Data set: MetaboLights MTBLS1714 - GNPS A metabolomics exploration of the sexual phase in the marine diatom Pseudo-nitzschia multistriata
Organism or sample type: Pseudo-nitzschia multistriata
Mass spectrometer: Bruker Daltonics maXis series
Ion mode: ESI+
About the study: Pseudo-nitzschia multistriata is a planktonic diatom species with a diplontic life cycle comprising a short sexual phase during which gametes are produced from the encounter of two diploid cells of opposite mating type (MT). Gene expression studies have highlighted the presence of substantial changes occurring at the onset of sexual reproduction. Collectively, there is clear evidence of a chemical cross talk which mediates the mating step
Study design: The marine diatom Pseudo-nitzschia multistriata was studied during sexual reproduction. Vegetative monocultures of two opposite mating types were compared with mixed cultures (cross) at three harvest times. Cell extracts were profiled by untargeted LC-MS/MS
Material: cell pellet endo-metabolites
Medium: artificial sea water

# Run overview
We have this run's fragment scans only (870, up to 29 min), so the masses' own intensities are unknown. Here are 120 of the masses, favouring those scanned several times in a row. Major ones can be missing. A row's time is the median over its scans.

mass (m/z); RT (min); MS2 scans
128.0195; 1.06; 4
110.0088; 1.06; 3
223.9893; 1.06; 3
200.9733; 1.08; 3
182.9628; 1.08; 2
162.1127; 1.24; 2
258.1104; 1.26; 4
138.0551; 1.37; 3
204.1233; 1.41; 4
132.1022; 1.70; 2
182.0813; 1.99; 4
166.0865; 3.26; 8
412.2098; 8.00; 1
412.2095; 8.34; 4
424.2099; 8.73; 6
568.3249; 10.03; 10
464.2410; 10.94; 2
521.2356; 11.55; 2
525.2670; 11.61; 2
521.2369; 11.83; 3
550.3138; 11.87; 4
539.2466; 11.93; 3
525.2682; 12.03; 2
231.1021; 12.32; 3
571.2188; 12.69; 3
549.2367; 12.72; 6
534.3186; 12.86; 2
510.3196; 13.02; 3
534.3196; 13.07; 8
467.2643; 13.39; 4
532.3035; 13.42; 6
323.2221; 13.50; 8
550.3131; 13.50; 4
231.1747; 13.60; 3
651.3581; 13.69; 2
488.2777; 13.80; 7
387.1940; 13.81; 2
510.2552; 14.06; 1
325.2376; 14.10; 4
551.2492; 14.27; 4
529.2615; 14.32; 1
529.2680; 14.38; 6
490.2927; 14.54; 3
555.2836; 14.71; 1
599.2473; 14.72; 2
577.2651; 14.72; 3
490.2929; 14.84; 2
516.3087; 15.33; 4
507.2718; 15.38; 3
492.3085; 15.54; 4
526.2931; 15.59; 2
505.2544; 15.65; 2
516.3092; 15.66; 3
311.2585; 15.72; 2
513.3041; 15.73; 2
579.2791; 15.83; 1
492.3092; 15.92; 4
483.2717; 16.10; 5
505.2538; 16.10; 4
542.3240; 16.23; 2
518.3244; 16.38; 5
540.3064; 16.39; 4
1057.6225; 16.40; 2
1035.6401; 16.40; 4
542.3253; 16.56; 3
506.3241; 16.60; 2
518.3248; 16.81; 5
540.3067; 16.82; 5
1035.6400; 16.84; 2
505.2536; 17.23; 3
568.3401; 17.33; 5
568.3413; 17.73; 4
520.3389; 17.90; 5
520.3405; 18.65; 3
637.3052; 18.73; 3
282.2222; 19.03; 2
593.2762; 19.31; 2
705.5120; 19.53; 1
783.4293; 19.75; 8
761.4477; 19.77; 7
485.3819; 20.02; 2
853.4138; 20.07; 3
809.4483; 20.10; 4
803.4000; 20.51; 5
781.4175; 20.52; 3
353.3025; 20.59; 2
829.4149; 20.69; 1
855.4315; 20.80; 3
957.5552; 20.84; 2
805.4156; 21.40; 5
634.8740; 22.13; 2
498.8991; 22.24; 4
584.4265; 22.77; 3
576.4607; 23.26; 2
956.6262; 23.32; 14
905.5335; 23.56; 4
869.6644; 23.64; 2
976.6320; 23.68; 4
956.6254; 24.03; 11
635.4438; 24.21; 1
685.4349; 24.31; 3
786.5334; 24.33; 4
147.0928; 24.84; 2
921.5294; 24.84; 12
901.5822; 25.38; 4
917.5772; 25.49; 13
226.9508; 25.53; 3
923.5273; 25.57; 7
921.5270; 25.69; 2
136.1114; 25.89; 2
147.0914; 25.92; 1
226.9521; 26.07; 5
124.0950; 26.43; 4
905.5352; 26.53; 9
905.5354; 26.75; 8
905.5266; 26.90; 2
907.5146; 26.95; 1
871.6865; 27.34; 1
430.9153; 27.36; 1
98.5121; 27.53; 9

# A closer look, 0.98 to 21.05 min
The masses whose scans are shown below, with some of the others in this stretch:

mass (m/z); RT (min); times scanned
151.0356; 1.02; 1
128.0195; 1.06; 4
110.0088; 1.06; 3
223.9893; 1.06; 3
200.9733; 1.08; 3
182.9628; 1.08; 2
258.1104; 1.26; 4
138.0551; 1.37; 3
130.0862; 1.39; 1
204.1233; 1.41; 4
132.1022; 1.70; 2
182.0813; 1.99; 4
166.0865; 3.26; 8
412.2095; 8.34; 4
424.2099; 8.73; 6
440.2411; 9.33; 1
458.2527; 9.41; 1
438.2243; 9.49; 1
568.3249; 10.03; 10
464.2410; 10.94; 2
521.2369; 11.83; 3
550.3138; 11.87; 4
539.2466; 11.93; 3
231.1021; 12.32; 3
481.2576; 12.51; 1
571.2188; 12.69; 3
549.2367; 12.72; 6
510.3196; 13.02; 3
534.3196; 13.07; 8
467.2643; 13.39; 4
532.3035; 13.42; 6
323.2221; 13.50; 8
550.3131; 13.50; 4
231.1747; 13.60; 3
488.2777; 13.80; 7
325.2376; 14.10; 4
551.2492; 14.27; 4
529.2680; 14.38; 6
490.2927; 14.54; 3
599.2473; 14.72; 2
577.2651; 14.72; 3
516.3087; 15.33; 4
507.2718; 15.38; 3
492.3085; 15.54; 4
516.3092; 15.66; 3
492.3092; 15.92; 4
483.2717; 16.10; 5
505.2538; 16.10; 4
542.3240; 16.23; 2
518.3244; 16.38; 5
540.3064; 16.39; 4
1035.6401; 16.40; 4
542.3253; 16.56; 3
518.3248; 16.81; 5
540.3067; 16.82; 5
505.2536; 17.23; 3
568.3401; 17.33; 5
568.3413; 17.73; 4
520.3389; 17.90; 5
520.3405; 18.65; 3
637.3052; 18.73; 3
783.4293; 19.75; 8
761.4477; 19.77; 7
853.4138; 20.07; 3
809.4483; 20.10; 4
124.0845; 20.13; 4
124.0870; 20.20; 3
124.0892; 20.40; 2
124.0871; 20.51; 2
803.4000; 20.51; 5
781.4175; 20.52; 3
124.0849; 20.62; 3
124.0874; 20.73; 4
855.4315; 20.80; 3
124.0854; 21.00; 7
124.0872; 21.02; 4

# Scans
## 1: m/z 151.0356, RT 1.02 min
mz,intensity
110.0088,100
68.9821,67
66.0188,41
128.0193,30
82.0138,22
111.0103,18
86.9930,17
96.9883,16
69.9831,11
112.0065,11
Probably not a sample metabolite as such: magnesium adduct ion, MgC5H7N2O2+.

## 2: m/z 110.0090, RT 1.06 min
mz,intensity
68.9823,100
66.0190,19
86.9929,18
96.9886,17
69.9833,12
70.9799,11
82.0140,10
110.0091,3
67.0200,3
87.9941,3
Probably not a sample metabolite as such: magnesium adduct ion, MgC3H4NO2+.

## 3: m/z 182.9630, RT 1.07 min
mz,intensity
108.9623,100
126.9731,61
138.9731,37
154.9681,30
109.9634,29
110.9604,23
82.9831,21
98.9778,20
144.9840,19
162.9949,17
Likely inorganic or metal-containing ion.

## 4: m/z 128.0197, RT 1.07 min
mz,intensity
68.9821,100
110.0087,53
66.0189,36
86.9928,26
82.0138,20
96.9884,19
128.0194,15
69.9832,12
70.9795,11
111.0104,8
Probably not a sample metabolite as such: magnesium adduct ion, MgC3H6NO3+.

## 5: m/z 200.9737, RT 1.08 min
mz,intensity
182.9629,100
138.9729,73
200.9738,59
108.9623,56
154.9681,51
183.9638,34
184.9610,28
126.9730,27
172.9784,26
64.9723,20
Likely inorganic or metal-containing ion.

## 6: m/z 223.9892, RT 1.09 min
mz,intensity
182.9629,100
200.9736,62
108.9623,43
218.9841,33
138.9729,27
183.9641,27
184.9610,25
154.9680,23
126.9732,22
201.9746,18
Likely inorganic or metal-containing ion.

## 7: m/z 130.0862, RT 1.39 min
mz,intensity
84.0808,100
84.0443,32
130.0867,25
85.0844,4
Neutral losses: CH2O2 to 84.0808, C2H6O to 84.0443. [M+H]+ of C6H11NO2; best candidate, uncertain: Pipecolic acid, O=C(O)C1CCCCN1. Likely class: Carboxylic acids and derivatives.
Ranked candidates for C6H11NO2 [M+H]+: Pipecolic acid, O=C(O)C1CCCCN1 70%; none of these 30%

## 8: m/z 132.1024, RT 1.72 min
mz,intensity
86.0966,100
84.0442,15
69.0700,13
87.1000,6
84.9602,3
Neutral losses: CH2O2 to 86.0966. Tentatively Leucine, CC(C)CC(N)C(=O)O or a related isomer (C6H13NO2, [M+H]+). Likely class: Carboxylic acids and derivatives.

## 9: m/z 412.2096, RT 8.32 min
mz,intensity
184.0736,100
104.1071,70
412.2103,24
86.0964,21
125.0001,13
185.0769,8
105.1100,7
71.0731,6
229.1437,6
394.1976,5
A weak lead: LPC 9:1;O, C17H34NO8P, [M+H]+.

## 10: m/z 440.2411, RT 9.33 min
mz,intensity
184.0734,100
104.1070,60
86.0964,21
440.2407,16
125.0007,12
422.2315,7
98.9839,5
A weak lead: PC 11:0, C19H38NO8P, [M+H]+.

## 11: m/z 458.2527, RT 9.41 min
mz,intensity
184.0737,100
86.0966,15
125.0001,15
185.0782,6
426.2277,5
Best ion formula, uncertain: C19H41NO9P+.

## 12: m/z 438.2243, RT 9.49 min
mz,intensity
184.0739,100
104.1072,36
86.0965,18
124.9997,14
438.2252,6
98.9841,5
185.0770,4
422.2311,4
Ion C19H37NO8P+, likely [M+H]+ of C19H36NO8P; structure open. Likely class: Glycerophospholipids. This scan alone may not settle the call.

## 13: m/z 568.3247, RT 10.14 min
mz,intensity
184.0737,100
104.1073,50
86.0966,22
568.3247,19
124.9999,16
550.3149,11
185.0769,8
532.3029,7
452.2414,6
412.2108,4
Neutral losses: H2O to 550.3149. A weak lead: PC 18:1;O2, C26H50NO10P, [M+H]+.

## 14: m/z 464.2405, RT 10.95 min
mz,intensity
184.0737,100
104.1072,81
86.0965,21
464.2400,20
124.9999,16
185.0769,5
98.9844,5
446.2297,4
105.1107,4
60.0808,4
Small ions: 104.1072 C5H14NO+, 86.0965 C5H12N+. Tentative formulas, best first: C21H39NO8P+ 0.89. Top candidate: [M+H]+ of C21H38NO8P. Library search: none.

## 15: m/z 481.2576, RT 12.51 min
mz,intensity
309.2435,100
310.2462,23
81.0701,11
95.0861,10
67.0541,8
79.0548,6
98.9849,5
Likely the lipid LPG 16:2 (C22H41O9P, [M+H]+).

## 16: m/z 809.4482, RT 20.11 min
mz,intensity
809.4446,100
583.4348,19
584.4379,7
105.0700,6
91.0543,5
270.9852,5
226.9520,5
Small ions: 105.0700 C8H9+, 91.0543 C7H7+. Formula: undetermined. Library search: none.

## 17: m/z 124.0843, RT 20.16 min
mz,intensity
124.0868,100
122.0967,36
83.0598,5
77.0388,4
Ion C6H10N3+, likely [M+H]+ of C6H9N3; structure open.

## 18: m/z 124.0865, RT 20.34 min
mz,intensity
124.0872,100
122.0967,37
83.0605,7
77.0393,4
Ion C6H10N3+, likely [M+H]+ of C6H9N3; structure open.

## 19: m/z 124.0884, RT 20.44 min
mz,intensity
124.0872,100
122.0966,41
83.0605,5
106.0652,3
Ion C6H10N3+, likely [M+H]+ of C6H9N3; structure open.

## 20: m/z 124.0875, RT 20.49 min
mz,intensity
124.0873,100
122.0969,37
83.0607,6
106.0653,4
Ion C6H10N3+, likely [M+H]+ of C6H9N3; structure open.

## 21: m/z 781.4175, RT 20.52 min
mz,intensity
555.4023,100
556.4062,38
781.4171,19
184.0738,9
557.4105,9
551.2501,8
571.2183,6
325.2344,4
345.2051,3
Best ion formula, uncertain: C44H61O12+. Another ion of the same compound would help confirm this.

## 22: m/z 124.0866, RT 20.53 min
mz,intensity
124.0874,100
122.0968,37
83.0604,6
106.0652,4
Ion formula C6H10N3+; adduct and structure open. This scan alone may not settle the call.

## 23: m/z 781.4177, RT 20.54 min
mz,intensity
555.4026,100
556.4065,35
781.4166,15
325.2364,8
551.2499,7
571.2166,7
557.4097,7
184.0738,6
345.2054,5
Best ion formula, uncertain: C44H61O12+. Another ion of the same compound would help confirm this.

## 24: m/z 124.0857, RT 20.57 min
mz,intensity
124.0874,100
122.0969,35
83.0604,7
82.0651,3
Ion C6H10N3+, likely [M+H]+ of C6H9N3; structure open.

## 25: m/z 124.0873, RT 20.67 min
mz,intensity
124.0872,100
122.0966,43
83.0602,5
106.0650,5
Best ion formula, uncertain: C6H10N3+. This scan alone may not settle the call.

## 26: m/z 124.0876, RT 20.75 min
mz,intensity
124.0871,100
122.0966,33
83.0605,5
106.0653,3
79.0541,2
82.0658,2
Best ion formula, uncertain: C6H10N3+.

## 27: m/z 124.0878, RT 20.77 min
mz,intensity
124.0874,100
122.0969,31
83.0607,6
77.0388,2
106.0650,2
Best ion formula, uncertain: C6H10N3+.

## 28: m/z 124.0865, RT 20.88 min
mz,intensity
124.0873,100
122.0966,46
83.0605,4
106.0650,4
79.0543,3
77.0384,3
Best ion formula, uncertain: C6H10N3+. This scan alone may not settle the call.

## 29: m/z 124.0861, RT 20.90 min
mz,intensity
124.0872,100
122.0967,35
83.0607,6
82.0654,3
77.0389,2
Ion C6H10N3+, likely [M+H]+ of C6H9N3; structure open.

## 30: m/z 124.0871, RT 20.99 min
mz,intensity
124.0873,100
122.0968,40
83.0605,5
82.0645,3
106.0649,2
Ion C6H10N3+, likely [M+H]+ of C6H9N3; structure open.

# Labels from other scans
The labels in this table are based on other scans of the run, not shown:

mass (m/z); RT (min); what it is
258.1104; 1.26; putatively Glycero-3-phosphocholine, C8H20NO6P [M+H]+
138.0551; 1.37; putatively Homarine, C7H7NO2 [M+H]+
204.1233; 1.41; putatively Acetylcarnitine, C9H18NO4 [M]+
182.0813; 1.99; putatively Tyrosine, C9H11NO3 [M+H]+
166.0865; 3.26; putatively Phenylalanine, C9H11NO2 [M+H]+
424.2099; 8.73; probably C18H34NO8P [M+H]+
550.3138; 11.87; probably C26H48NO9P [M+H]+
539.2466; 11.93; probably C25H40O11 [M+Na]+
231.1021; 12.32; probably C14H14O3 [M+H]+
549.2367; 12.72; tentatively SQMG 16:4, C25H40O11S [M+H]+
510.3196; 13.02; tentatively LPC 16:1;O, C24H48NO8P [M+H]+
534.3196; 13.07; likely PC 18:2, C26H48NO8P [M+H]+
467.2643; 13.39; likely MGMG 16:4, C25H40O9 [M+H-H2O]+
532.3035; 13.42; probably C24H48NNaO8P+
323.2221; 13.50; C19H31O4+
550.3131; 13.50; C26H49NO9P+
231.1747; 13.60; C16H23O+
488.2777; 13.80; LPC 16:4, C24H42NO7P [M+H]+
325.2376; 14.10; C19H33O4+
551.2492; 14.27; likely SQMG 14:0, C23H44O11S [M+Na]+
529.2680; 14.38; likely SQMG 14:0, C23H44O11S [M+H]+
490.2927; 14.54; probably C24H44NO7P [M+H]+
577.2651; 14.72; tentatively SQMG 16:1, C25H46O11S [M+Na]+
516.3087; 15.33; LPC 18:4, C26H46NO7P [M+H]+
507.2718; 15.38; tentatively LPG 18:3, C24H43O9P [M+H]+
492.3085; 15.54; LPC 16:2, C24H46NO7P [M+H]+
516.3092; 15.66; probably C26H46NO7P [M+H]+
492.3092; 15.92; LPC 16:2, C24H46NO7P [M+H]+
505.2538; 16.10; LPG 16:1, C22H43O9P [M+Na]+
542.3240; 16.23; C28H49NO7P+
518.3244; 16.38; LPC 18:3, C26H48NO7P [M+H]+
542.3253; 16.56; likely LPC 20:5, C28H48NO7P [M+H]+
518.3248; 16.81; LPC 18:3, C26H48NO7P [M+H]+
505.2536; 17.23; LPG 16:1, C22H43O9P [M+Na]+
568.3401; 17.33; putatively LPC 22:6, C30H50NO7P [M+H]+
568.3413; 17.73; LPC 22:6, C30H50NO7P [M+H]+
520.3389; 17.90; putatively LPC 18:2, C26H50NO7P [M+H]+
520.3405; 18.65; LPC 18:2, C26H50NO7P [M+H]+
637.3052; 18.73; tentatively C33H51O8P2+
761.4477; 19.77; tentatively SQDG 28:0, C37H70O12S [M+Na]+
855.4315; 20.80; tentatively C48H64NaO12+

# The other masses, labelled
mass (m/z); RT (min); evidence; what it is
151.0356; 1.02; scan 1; probably a magnesium adduct ion
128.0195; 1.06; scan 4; probably a magnesium adduct ion
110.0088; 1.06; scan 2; probably a magnesium adduct ion
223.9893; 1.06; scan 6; probably an inorganic or metal-containing ion
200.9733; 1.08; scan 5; probably an inorganic or metal-containing ion
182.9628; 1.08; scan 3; probably an inorganic or metal-containing ion
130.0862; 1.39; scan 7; tentatively Pipecolic acid, C6H11NO2 [M+H]+
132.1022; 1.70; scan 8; tentatively Leucine or an isomer, C6H13NO2 [M+H]+
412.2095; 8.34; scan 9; tentatively LPC 9:1;O, C17H34NO8P [M+H]+
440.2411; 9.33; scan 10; tentatively PC 11:0, C19H38NO8P [M+H]+
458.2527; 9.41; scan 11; tentatively C19H41NO9P+
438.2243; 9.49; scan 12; probably C19H36NO8P [M+H]+
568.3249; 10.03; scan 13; tentatively PC 18:1;O2, C26H50NO10P [M+H]+
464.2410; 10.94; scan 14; unknown
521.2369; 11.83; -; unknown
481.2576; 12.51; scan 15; likely LPG 16:2, C22H41O9P [M+H]+
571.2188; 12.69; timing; probably [M+Na]+ of the molecule that gives 549.2367 (tentatively SQMG 16:4)
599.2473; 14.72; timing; probably [M+2Na-H]+ of the molecule that gives 577.2651 (tentatively SQMG 16:1)
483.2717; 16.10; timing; probably [M+H]+ of the molecule that gives 505.2538 (LPG 16:1)
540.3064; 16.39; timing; probably [M+Na]+ of the molecule that gives 518.3244 (LPC 18:3)
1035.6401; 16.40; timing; probably [2M+H]+ of the molecule that gives 518.3244 (LPC 18:3)
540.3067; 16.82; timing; probably [M+Na]+ of the molecule that gives 518.3248 (LPC 18:3)
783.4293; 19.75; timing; probably [M+2Na-H]+ of the molecule that gives 761.4477 (tentatively SQDG 28:0)
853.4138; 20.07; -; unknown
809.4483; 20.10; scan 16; unknown
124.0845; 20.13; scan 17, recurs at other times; probably C6H9N3 [M+H]+ (perhaps background, or a peak's tail)
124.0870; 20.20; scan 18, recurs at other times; probably C6H9N3 [M+H]+ (perhaps background, or a peak's tail)
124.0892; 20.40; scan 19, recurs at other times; probably C6H9N3 [M+H]+ (perhaps background, or a peak's tail)
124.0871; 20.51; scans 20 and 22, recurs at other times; probably C6H9N3 [M+H]+ (perhaps background, or a peak's tail)
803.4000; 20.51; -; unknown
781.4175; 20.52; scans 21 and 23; tentatively C44H61O12+
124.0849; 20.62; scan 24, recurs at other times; probably C6H9N3 [M+H]+ (perhaps background, or a peak's tail)
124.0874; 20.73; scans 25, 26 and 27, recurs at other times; tentatively C6H10N3+ (perhaps background, or a peak's tail)
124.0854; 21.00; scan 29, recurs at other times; probably C6H9N3 [M+H]+ (perhaps background, or a peak's tail)
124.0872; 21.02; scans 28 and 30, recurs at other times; probably C6H9N3 [M+H]+ (perhaps background, or a peak's tail)

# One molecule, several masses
- At 12.72 min, 2 masses probably come from one molecule, tentatively SQMG 16:4 (C25H40O11S): 549.2367 [M+H]+ and 571.2188 [M+Na]+.
- At 14.72 min, 2 masses probably come from one molecule, tentatively SQMG 16:1 (C25H46O11S): 577.2651 [M+Na]+ and 599.2473 [M+2Na-H]+.
- At 16.10 min, 2 masses probably come from one molecule, LPG 16:1 (C22H43O9P): 505.2538 [M+Na]+ and 483.2717 [M+H]+.
- At 16.38 min, 3 masses probably come from one molecule, LPC 18:3 (C26H48NO7P): 518.3244 [M+H]+, 540.3064 [M+Na]+ and 1035.6401 [2M+H]+.
- At 16.81 min, 2 masses probably come from one molecule, LPC 18:3 (C26H48NO7P): 518.3248 [M+H]+ and 540.3067 [M+Na]+.
- At 19.77 min, 2 masses probably come from one molecule, tentatively SQDG 28:0 (C37H70O12S): 761.4477 [M+Na]+ and 783.4293 [M+2Na-H]+.